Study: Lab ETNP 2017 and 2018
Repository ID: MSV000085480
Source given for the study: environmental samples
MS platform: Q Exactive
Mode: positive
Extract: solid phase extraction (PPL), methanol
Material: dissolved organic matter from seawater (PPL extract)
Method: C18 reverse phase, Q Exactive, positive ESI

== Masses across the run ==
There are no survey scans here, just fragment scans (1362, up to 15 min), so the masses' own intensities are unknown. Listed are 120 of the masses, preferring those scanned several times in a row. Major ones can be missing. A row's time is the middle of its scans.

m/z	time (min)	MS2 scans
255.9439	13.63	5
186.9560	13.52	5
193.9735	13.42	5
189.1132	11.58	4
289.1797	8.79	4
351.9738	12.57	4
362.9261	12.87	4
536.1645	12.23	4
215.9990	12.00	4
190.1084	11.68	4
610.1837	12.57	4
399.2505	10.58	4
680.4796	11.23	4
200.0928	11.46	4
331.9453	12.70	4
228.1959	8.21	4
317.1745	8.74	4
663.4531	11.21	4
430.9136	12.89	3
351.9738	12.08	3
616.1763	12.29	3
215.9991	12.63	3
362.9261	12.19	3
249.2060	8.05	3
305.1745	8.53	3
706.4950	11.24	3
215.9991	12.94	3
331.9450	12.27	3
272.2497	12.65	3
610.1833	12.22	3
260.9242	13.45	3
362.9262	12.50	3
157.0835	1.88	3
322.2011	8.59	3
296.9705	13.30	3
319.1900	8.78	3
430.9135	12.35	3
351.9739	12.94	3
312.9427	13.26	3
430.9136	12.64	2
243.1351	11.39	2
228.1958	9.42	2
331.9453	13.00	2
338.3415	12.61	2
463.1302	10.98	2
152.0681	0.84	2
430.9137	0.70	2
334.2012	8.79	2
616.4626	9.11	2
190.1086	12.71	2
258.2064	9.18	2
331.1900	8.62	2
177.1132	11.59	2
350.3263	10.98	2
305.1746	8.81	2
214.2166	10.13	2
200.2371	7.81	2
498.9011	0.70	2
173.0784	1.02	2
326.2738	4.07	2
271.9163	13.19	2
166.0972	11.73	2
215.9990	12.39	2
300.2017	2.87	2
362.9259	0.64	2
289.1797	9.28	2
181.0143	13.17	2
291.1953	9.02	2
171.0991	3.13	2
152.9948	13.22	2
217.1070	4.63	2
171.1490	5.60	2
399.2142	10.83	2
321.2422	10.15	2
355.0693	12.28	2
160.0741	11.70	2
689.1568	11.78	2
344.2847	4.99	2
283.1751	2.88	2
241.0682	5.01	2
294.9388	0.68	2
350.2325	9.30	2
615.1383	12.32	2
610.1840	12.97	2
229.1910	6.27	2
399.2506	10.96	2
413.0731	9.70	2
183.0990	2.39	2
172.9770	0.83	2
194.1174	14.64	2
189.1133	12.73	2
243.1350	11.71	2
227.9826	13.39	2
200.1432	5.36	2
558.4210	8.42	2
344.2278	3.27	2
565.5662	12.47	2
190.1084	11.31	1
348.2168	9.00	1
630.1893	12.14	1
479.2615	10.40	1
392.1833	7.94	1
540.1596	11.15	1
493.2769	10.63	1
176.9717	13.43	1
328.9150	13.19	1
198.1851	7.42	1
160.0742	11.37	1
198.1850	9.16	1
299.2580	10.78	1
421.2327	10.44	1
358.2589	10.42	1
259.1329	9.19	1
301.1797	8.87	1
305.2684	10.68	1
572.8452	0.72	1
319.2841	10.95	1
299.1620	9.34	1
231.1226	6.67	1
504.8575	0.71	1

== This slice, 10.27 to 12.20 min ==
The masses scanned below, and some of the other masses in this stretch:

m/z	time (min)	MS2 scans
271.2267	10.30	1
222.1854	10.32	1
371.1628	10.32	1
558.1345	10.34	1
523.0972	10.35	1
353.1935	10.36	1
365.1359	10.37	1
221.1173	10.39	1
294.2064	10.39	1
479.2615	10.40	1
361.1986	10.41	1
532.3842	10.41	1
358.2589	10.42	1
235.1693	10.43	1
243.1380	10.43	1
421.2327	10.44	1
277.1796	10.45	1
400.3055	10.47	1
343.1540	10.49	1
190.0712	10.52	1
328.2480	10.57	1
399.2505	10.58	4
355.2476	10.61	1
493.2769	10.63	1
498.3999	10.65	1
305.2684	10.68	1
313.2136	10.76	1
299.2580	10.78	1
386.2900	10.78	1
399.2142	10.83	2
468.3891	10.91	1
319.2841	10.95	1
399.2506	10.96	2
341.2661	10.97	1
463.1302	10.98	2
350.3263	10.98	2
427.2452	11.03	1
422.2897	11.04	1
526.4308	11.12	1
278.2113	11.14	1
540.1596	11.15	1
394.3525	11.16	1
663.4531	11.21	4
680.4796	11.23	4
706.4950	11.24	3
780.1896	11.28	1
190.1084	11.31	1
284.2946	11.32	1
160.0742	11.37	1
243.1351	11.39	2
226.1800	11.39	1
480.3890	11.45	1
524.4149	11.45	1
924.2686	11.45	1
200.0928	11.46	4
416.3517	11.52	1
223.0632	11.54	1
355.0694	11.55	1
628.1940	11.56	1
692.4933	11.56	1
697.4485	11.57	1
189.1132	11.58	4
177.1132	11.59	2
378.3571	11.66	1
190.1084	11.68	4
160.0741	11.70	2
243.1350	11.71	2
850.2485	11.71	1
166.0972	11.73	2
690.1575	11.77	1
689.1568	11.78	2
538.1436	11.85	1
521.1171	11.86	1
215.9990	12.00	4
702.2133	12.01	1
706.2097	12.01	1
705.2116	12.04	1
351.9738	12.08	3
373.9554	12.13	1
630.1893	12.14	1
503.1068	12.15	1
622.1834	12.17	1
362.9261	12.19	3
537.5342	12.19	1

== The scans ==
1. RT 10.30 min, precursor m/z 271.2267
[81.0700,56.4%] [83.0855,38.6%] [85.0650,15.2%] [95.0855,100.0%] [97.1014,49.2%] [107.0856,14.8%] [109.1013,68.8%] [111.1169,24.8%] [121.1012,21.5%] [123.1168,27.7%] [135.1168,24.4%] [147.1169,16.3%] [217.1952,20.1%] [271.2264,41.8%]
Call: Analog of FA 18:2;O; mass difference -26.0157, -C2H2. That gives C16H30O3 ([M+H]+). The scaffold is a hypothesis.

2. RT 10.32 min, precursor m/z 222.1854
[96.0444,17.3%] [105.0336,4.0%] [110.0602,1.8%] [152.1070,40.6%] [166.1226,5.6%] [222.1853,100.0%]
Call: Fragments: 166.1226 C10H16NO+, 152.1070 C9H14NO+, 110.0602 C6H8NO+, 105.0336 C7H5O+, 96.0444 C5H6NO+. Ion C14H24NO+, likely [M+H]+ of C14H23NO; structure open. Confidence 0.88.

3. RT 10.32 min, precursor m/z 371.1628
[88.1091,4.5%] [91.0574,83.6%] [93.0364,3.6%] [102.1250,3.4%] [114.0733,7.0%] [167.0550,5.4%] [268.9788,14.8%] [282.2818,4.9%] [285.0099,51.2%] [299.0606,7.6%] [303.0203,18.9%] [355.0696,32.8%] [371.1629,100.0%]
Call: Likely siloxane background ion. Confidence 0.95.

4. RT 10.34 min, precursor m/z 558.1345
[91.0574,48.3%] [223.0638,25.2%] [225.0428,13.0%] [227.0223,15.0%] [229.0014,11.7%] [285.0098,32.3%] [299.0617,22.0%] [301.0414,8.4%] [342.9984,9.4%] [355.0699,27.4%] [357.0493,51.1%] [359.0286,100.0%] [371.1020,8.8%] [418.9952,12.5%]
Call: Likely siloxane background ion. Confidence 0.95.

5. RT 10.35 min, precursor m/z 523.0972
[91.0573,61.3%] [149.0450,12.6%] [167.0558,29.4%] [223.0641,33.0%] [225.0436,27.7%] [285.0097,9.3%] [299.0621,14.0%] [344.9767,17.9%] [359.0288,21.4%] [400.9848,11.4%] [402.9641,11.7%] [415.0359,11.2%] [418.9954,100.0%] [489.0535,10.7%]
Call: Likely siloxane background ion. Confidence 0.95.

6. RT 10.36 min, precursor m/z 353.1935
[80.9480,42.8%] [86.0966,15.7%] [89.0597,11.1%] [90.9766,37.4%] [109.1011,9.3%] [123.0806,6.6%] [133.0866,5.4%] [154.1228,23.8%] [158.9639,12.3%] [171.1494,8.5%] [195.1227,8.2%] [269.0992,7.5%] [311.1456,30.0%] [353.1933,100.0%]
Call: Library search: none. No confident formula. Precursor loses C3H6 to 311.1456. By mass alone: 171.1494 C9H19N2O+, 154.1228 C9H16NO+, 109.1011 C8H13+, 89.0597 C4H9O2+, 86.0966 C5H12N+.

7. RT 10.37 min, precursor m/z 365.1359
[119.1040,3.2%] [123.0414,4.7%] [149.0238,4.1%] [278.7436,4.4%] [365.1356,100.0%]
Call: Fragments: 149.0238 C8H5O3+, 123.0414 C5H8NaO2+. Ion formula probably C20H22NaO5+. Confidence 0.89.

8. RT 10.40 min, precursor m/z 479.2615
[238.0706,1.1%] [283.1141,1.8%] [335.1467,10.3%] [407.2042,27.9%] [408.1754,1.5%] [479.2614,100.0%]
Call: Fragment formulas: 407.2042 C20H32NaO7+, 335.1467 C16H24NaO6+, 283.1141 C12H20NaO6+. Ion formula probably C24H40NaO8+. Confidence 0.89.

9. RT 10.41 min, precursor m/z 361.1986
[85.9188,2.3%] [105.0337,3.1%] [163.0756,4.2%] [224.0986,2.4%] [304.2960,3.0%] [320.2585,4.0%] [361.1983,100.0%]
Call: Assigned ions: 163.0756 C10H11O2+, 105.0337 C7H5O+. Ion formula probably C19H30NaO5+.

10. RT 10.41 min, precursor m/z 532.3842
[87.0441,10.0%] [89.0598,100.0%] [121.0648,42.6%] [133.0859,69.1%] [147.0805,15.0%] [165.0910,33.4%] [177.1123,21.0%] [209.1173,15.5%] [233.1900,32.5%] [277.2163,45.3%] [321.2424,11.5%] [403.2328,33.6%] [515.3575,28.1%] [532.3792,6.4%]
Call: Fragment formulas: 403.2328 C20H35O8+, 277.2163 C18H29O2+, 165.0910 C10H13O2+, 121.0648 C8H9O+. Likely CC(C)(C)CC(C)(C)c1ccc(OCCOCCOCCOCCOCCOCCOCCO)cc1 (C28H50O8, [M+NH4]+). Confidence 0.74. Likely class: Benzene and substituted derivatives.
Chance of each structure for C28H50O8 [M+NH4]+: CC(C)(C)CC(C)(C)c1ccc(OCCOCCOCCOCCOCCOCCOCCO)cc1 (74%) | none of these (26%)

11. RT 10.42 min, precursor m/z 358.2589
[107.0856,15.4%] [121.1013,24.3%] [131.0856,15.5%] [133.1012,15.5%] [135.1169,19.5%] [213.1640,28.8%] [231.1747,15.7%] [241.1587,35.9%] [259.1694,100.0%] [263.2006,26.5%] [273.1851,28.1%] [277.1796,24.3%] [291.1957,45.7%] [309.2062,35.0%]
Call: Assigned ions: 291.1957 C18H27O3+, 259.1694 C17H23O2+. Ion formula C19H36NO5+; adduct and structure open. Confidence 1.00.

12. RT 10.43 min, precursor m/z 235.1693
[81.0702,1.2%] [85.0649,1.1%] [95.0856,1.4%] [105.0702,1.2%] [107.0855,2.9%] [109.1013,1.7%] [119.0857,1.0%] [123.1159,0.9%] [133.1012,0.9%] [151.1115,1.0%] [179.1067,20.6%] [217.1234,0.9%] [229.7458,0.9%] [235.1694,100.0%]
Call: Fragment formulas: 179.1067 C11H15O2+, 109.1013 C8H13+, 107.0855 C8H11+. Ion C15H23O2+, likely [M+H]+ of C15H22O2; structure open. Confidence 0.91. Likely class: Benzene and substituted derivatives.
Chance of each structure for C15H22O2 [M+H]+: 3,5-Ditert-butyl-4-hydroxybenzaldehyde, CC(C)(C)c1cc(C=O)cc(C(C)(C)C)c1O (21%) | 3,5-Di-tert-butylsalicylaldehyde, CC(C)(C)c1cc(C=O)c(O)c(C(C)(C)C)c1 (6%) | none of these (73%)

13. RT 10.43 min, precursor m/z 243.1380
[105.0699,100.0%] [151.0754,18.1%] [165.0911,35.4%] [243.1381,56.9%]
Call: Ion formula C16H19O2+; adduct and structure open. Confidence 1.00. Likely class: Stilbenes.

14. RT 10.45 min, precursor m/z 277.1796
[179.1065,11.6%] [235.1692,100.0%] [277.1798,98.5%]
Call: Assigned product ions: 235.1692 C15H23O2+, 179.1065 C11H15O2+. Ion C17H25O3+, likely [M+H]+ of C17H24O3; structure open. Confidence 0.74.
Chance of each structure for C17H24O3 [M+H]+: (3,6-ditert-butyl-2-formylphenyl) acetate, CC(=O)Oc1c(C(C)(C)C)ccc(C(C)(C)C)c1C=O (9%) | (2,6-ditert-butyl-4-formylphenyl) acetate, CC(=O)Oc1c(C(C)(C)C)cc(C=O)cc1C(C)(C)C (4%) | CC(=O)OC=C1C=C(C(C)(C)C)C(=O)C(C(C)(C)C)=C1 (3%) | none of these (84%)

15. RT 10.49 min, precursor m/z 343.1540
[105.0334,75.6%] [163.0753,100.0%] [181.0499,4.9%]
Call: Assigned product ions: 163.0753 C10H11O2+, 105.0334 C7H5O+. Ion formula C20H23O5+; adduct and structure open. Confidence 1.00. Likely class: Benzene and substituted derivatives.

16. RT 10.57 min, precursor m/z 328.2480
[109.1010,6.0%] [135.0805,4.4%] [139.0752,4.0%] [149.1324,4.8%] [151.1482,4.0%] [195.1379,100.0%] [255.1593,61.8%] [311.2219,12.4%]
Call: Peaks explained: 311.2219 C18H31O4+, 255.1593 C14H23O4+, 195.1379 C12H19O2+. Ion formula C18H34NO4+; adduct and structure open. Confidence 0.99.

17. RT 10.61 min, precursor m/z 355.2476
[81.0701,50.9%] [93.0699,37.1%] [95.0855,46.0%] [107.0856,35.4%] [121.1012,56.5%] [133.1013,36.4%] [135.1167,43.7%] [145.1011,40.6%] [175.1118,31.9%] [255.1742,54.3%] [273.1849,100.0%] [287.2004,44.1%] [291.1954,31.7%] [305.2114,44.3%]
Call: Fragment formulas: 273.1849 C18H25O2+, 255.1742 C18H23O+, 121.1012 C9H13+. Ion C20H35O5+, likely [M+H]+ of C20H34O5; structure open. Confidence 0.97.

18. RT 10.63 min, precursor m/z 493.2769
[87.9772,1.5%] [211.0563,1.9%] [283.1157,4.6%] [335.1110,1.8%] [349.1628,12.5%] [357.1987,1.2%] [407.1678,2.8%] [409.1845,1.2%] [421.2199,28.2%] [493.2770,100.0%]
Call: Assigned ions: 421.2199 C21H34NaO7+, 407.1678 C19H28NaO8+, 349.1628 C17H26NaO6+, 283.1157 C12H20NaO6+. Ion C25H42NaO8+, likely [M+Na]+ of C25H42O8; structure open. Confidence 0.70.

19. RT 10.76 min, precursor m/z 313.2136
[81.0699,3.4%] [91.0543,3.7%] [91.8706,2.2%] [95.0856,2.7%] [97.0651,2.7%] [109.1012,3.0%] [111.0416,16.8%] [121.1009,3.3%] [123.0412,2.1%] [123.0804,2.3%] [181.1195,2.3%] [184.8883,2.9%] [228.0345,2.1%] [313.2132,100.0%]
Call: Ion formula C19H30NaO2+; adduct and structure open. Another ion of the same compound would help confirm this. Confidence 0.96.

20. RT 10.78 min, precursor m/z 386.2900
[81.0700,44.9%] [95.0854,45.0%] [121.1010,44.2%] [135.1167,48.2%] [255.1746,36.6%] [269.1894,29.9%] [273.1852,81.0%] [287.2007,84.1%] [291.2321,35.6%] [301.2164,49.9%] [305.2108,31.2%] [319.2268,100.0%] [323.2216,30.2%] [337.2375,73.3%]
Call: Assigned product ions: 337.2375 C20H33O4+, 319.2268 C20H31O3+, 301.2164 C20H29O2+, 287.2007 C19H27O2+, 273.1852 C18H25O2+, 135.1167 C10H15+. Ion formula C21H40NO5+; adduct and structure open. Confidence 1.00.

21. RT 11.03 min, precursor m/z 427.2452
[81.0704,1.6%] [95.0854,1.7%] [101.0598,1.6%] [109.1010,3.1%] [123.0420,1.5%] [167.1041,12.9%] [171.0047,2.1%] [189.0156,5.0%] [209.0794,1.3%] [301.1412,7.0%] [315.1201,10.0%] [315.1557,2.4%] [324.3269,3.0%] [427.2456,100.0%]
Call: Assigned ions: 315.1201 C16H20NaO5+, 167.1041 C8H16NaO2+. Ion C24H36NaO5+, likely [M+Na]+ of C24H36O5; structure open. Confidence 0.95. Likely class: Benzene and substituted derivatives.
Chance of each structure for C24H36O5 [M+Na]+: CCCCC(CC)COC(=O)c1ccccc1C(=O)OCC(CC)CCC(C)=O (in silico) (8%) | 2-O-octanoyl 1-O-octyl benzene-1,2-dicarboxylate, CCCCCCCCOC(=O)c1ccccc1C(=O)OC(=O)CCCCCCC (5%) | none of these (87%)

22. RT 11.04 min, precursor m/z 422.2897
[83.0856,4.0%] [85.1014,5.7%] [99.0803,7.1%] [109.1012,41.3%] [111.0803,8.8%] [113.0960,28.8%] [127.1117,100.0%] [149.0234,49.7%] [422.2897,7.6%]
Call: Comes out with scan 21, and together they fit one molecule, C24H36O5, as [M+Na]+ there and [M+NH4]+ here. So this ion is probably C24H40NO5+.

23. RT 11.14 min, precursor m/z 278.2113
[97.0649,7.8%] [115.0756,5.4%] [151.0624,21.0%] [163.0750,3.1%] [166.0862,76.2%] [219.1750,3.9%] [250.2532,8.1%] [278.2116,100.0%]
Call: C17H27NO2, seen as [M+H]+; assigned to 2-Ethylhexyl 4-(dimethylamino)benzoate, CCCCC(CC)COC(=O)c1ccc(N(C)C)cc1. Confidence 0.90. Likely class: Benzene and substituted derivatives.
Chance of each structure for C17H27NO2 [M+H]+: 2-Ethylhexyl 4-(dimethylamino)benzoate, CCCCC(CC)COC(=O)c1ccc(N(C)C)cc1 (90%) | none of these (10%)

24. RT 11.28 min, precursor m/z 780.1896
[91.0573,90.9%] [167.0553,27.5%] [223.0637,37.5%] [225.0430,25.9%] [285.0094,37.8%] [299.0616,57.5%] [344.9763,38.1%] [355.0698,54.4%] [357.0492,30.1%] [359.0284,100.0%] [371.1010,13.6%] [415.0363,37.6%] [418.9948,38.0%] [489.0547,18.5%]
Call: Likely siloxane background ion. Confidence 0.95.

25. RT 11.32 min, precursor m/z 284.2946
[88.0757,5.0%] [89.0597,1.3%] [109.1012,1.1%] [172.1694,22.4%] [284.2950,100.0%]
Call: Ion C18H38NO+, likely [M+H]+ of C18H37NO; structure open. Confidence 0.98. Likely class: Fatty Acyls.

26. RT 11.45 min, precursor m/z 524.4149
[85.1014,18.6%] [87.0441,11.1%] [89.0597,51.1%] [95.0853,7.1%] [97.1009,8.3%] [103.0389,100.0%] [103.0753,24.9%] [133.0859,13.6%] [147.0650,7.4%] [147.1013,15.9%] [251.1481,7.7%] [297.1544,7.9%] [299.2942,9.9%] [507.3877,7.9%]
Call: Peaks explained: 299.2942 C19H39O2+, 147.1013 C7H15O3+, 103.0753 C5H11O2+, 103.0389 C4H7O3+, 87.0441 C4H7O2+, 85.1014 C6H13+. Ion C27H58NO8+, likely [M+NH4]+ of C27H54O8; structure open. Confidence 0.97. Likely class: Carboxylic acids and derivatives.

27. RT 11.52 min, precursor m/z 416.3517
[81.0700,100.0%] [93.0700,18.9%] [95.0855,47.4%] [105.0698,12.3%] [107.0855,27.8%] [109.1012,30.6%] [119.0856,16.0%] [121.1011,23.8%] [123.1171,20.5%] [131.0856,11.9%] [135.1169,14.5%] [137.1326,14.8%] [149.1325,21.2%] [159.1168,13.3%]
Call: Assigned product ions: 109.1012 C8H13+, 107.0855 C8H11+, 95.0855 C7H11+, 81.0700 C6H9+. Ion formula C27H46NO2+; adduct and structure open. Confidence 0.97.

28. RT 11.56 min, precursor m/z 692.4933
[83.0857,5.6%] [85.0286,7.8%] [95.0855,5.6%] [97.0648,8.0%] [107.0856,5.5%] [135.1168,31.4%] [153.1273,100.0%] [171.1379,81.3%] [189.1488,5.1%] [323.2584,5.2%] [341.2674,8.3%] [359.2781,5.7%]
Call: Fragment formulas: 341.2674 C20H37O4+, 171.1379 C10H19O2+, 153.1273 C10H17O+, 135.1168 C10H15+, 97.0648 C6H9O+, 85.0286 C4H5O2+. Ion C36H70NO11+, likely [M+NH4]+ of C36H66O11; structure open. Confidence 0.99.
Chance of each structure for C36H66O11 [M+NH4]+: CCCCCCCC(CC(=O)O)OC(=O)CC(CCCCCCC)OC(=O)CC(CCCCCCC)OC1OC(C)C(O)C(O)C1O (in silico) (15%) | none of these (85%)

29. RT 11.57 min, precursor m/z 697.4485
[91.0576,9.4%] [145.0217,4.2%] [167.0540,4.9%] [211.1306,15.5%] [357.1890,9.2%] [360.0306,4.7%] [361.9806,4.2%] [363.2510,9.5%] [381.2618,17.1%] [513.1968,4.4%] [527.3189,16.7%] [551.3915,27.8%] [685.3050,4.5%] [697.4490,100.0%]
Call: Comes out with scan 28, and together they fit one molecule, C36H66O11, as [M+NH4]+ there and [M+Na]+ here. So this ion is probably C36H66NaO11+.

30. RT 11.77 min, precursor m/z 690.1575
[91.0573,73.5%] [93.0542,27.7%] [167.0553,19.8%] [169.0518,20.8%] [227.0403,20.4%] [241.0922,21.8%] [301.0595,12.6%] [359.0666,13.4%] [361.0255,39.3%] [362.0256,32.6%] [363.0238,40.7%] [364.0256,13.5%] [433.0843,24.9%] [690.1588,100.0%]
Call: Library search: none. No confident formula. By mass alone: 93.0542 C3H9O3+.

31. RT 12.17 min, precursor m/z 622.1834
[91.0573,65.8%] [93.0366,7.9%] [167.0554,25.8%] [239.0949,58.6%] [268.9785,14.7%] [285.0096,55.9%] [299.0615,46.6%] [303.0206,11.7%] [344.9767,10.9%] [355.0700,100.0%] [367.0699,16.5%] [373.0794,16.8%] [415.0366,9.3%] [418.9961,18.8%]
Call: Likely siloxane background ion. Confidence 0.95.

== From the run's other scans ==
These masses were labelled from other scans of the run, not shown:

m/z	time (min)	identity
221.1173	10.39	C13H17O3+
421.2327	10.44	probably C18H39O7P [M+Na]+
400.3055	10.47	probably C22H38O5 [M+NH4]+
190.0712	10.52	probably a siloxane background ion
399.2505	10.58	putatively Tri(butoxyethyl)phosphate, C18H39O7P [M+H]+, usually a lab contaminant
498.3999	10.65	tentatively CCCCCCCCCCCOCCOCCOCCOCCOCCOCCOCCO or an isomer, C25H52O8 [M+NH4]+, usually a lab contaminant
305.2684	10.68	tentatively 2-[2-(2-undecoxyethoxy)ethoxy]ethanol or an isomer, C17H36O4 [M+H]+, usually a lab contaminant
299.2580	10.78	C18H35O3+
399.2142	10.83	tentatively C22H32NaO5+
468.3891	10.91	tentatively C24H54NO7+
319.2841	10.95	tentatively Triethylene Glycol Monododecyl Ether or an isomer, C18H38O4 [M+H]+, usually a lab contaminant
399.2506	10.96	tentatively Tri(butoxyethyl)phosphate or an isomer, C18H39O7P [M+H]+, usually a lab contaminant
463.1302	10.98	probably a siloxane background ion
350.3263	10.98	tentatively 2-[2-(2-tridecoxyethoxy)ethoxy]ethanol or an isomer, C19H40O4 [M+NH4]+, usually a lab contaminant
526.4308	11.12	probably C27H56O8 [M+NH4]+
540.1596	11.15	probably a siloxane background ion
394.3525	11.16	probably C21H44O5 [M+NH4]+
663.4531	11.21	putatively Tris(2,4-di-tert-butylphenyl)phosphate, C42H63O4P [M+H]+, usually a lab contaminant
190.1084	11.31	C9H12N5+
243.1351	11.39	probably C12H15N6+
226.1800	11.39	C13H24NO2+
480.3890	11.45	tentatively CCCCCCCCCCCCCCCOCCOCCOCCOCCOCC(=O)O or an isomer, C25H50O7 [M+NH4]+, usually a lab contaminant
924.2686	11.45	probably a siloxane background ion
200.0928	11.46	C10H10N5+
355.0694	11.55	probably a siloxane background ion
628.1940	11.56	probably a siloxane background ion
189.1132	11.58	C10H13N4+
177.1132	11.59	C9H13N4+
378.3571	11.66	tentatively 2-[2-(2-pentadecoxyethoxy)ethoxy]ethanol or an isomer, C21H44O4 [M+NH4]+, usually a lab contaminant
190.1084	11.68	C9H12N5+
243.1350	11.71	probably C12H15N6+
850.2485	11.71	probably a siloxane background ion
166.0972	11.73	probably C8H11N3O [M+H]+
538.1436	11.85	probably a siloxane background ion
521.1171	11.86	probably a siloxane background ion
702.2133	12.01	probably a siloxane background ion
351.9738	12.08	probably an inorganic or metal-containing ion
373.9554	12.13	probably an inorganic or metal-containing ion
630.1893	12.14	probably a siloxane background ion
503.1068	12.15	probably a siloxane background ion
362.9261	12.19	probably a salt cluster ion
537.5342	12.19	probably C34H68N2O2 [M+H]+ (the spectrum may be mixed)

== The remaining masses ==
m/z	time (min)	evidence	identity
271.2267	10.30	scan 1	probably C16H30O3 [M+H]+
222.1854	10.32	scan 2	probably C14H23NO [M+H]+
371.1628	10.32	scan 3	probably a siloxane background ion
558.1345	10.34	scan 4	probably a siloxane background ion
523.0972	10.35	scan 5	probably a siloxane background ion
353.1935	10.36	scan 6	unlabelled
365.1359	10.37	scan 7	tentatively C20H22NaO5+
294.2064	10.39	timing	probably [M+NH4]+ of the molecule that gives 277.1796 (C17H24O3)
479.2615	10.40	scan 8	tentatively C24H40NaO8+
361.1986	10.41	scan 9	tentatively C19H30NaO5+
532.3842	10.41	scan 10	likely CC(C)(C)CC(C)(C)c1ccc(OCCOCCOCCOCCOCCOCCOCCO)cc1, C28H50O8 [M+NH4]+, usually a lab contaminant
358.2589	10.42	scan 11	C19H36NO5+
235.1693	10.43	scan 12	probably C15H22O2 [M+H]+
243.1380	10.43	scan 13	C16H19O2+
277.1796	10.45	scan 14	probably C17H24O3 [M+H]+
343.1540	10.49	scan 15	C20H23O5+
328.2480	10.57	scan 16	C18H34NO4+
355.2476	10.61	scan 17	probably C20H34O5 [M+H]+
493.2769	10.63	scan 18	probably C25H42O8 [M+Na]+
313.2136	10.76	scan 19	probably C19H30NaO2+
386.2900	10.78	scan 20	C21H40NO5+
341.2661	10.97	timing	probably [M+Na]+ of the molecule that gives 319.2841 (tentatively Triethylene Glycol Monododecyl Ether or an isomer), usually a lab contaminant
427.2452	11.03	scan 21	probably C24H36O5 [M+Na]+
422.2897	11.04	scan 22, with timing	probably [M+NH4]+ of the molecule that gives 427.2452 (C24H36O5)
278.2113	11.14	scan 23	2-Ethylhexyl 4-(dimethylamino)benzoate, C17H27NO2 [M+H]+
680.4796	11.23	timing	probably [M+NH4]+ of the molecule that gives 663.4531 (putatively Tris(2,4-di-tert-butylphenyl)phosphate), usually a lab contaminant
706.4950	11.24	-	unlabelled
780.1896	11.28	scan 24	probably a siloxane background ion
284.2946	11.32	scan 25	probably C18H37NO [M+H]+
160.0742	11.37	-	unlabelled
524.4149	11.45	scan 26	probably C27H54O8 [M+NH4]+
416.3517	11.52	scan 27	C27H46NO2+
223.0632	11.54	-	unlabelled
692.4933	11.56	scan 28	probably C36H66O11 [M+NH4]+
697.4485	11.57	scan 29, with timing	probably [M+Na]+ of the molecule that gives 692.4933 (C36H66O11)
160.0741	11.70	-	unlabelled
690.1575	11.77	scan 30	unlabelled
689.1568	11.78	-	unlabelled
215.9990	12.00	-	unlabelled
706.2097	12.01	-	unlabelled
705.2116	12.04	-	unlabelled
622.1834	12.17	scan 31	probably a siloxane background ion

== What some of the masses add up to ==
- At 10.45 min, 2 masses probably come from one molecule, C17H24O3: 277.1796 [M+H]+ and 294.2064 [M+NH4]+.
- At 10.95 min, 2 masses probably come from one molecule, tentatively Triethylene Glycol Monododecyl Ether or an isomer (C18H38O4), usually a lab contaminant: 319.2841 [M+H]+ and 341.2661 [M+Na]+.
- At 11.03 min, 2 masses probably come from one molecule, C24H36O5: 427.2452 [M+Na]+ and 422.2897 [M+NH4]+.
- At 11.21 min, 2 masses probably come from one molecule, putatively Tris(2,4-di-tert-butylphenyl)phosphate (C42H63O4P), usually a lab contaminant: 663.4531 [M+H]+ and 680.4796 [M+NH4]+.
- At 11.56 min, 2 masses probably come from one molecule, C36H66O11: 692.4933 [M+NH4]+ and 697.4485 [M+Na]+.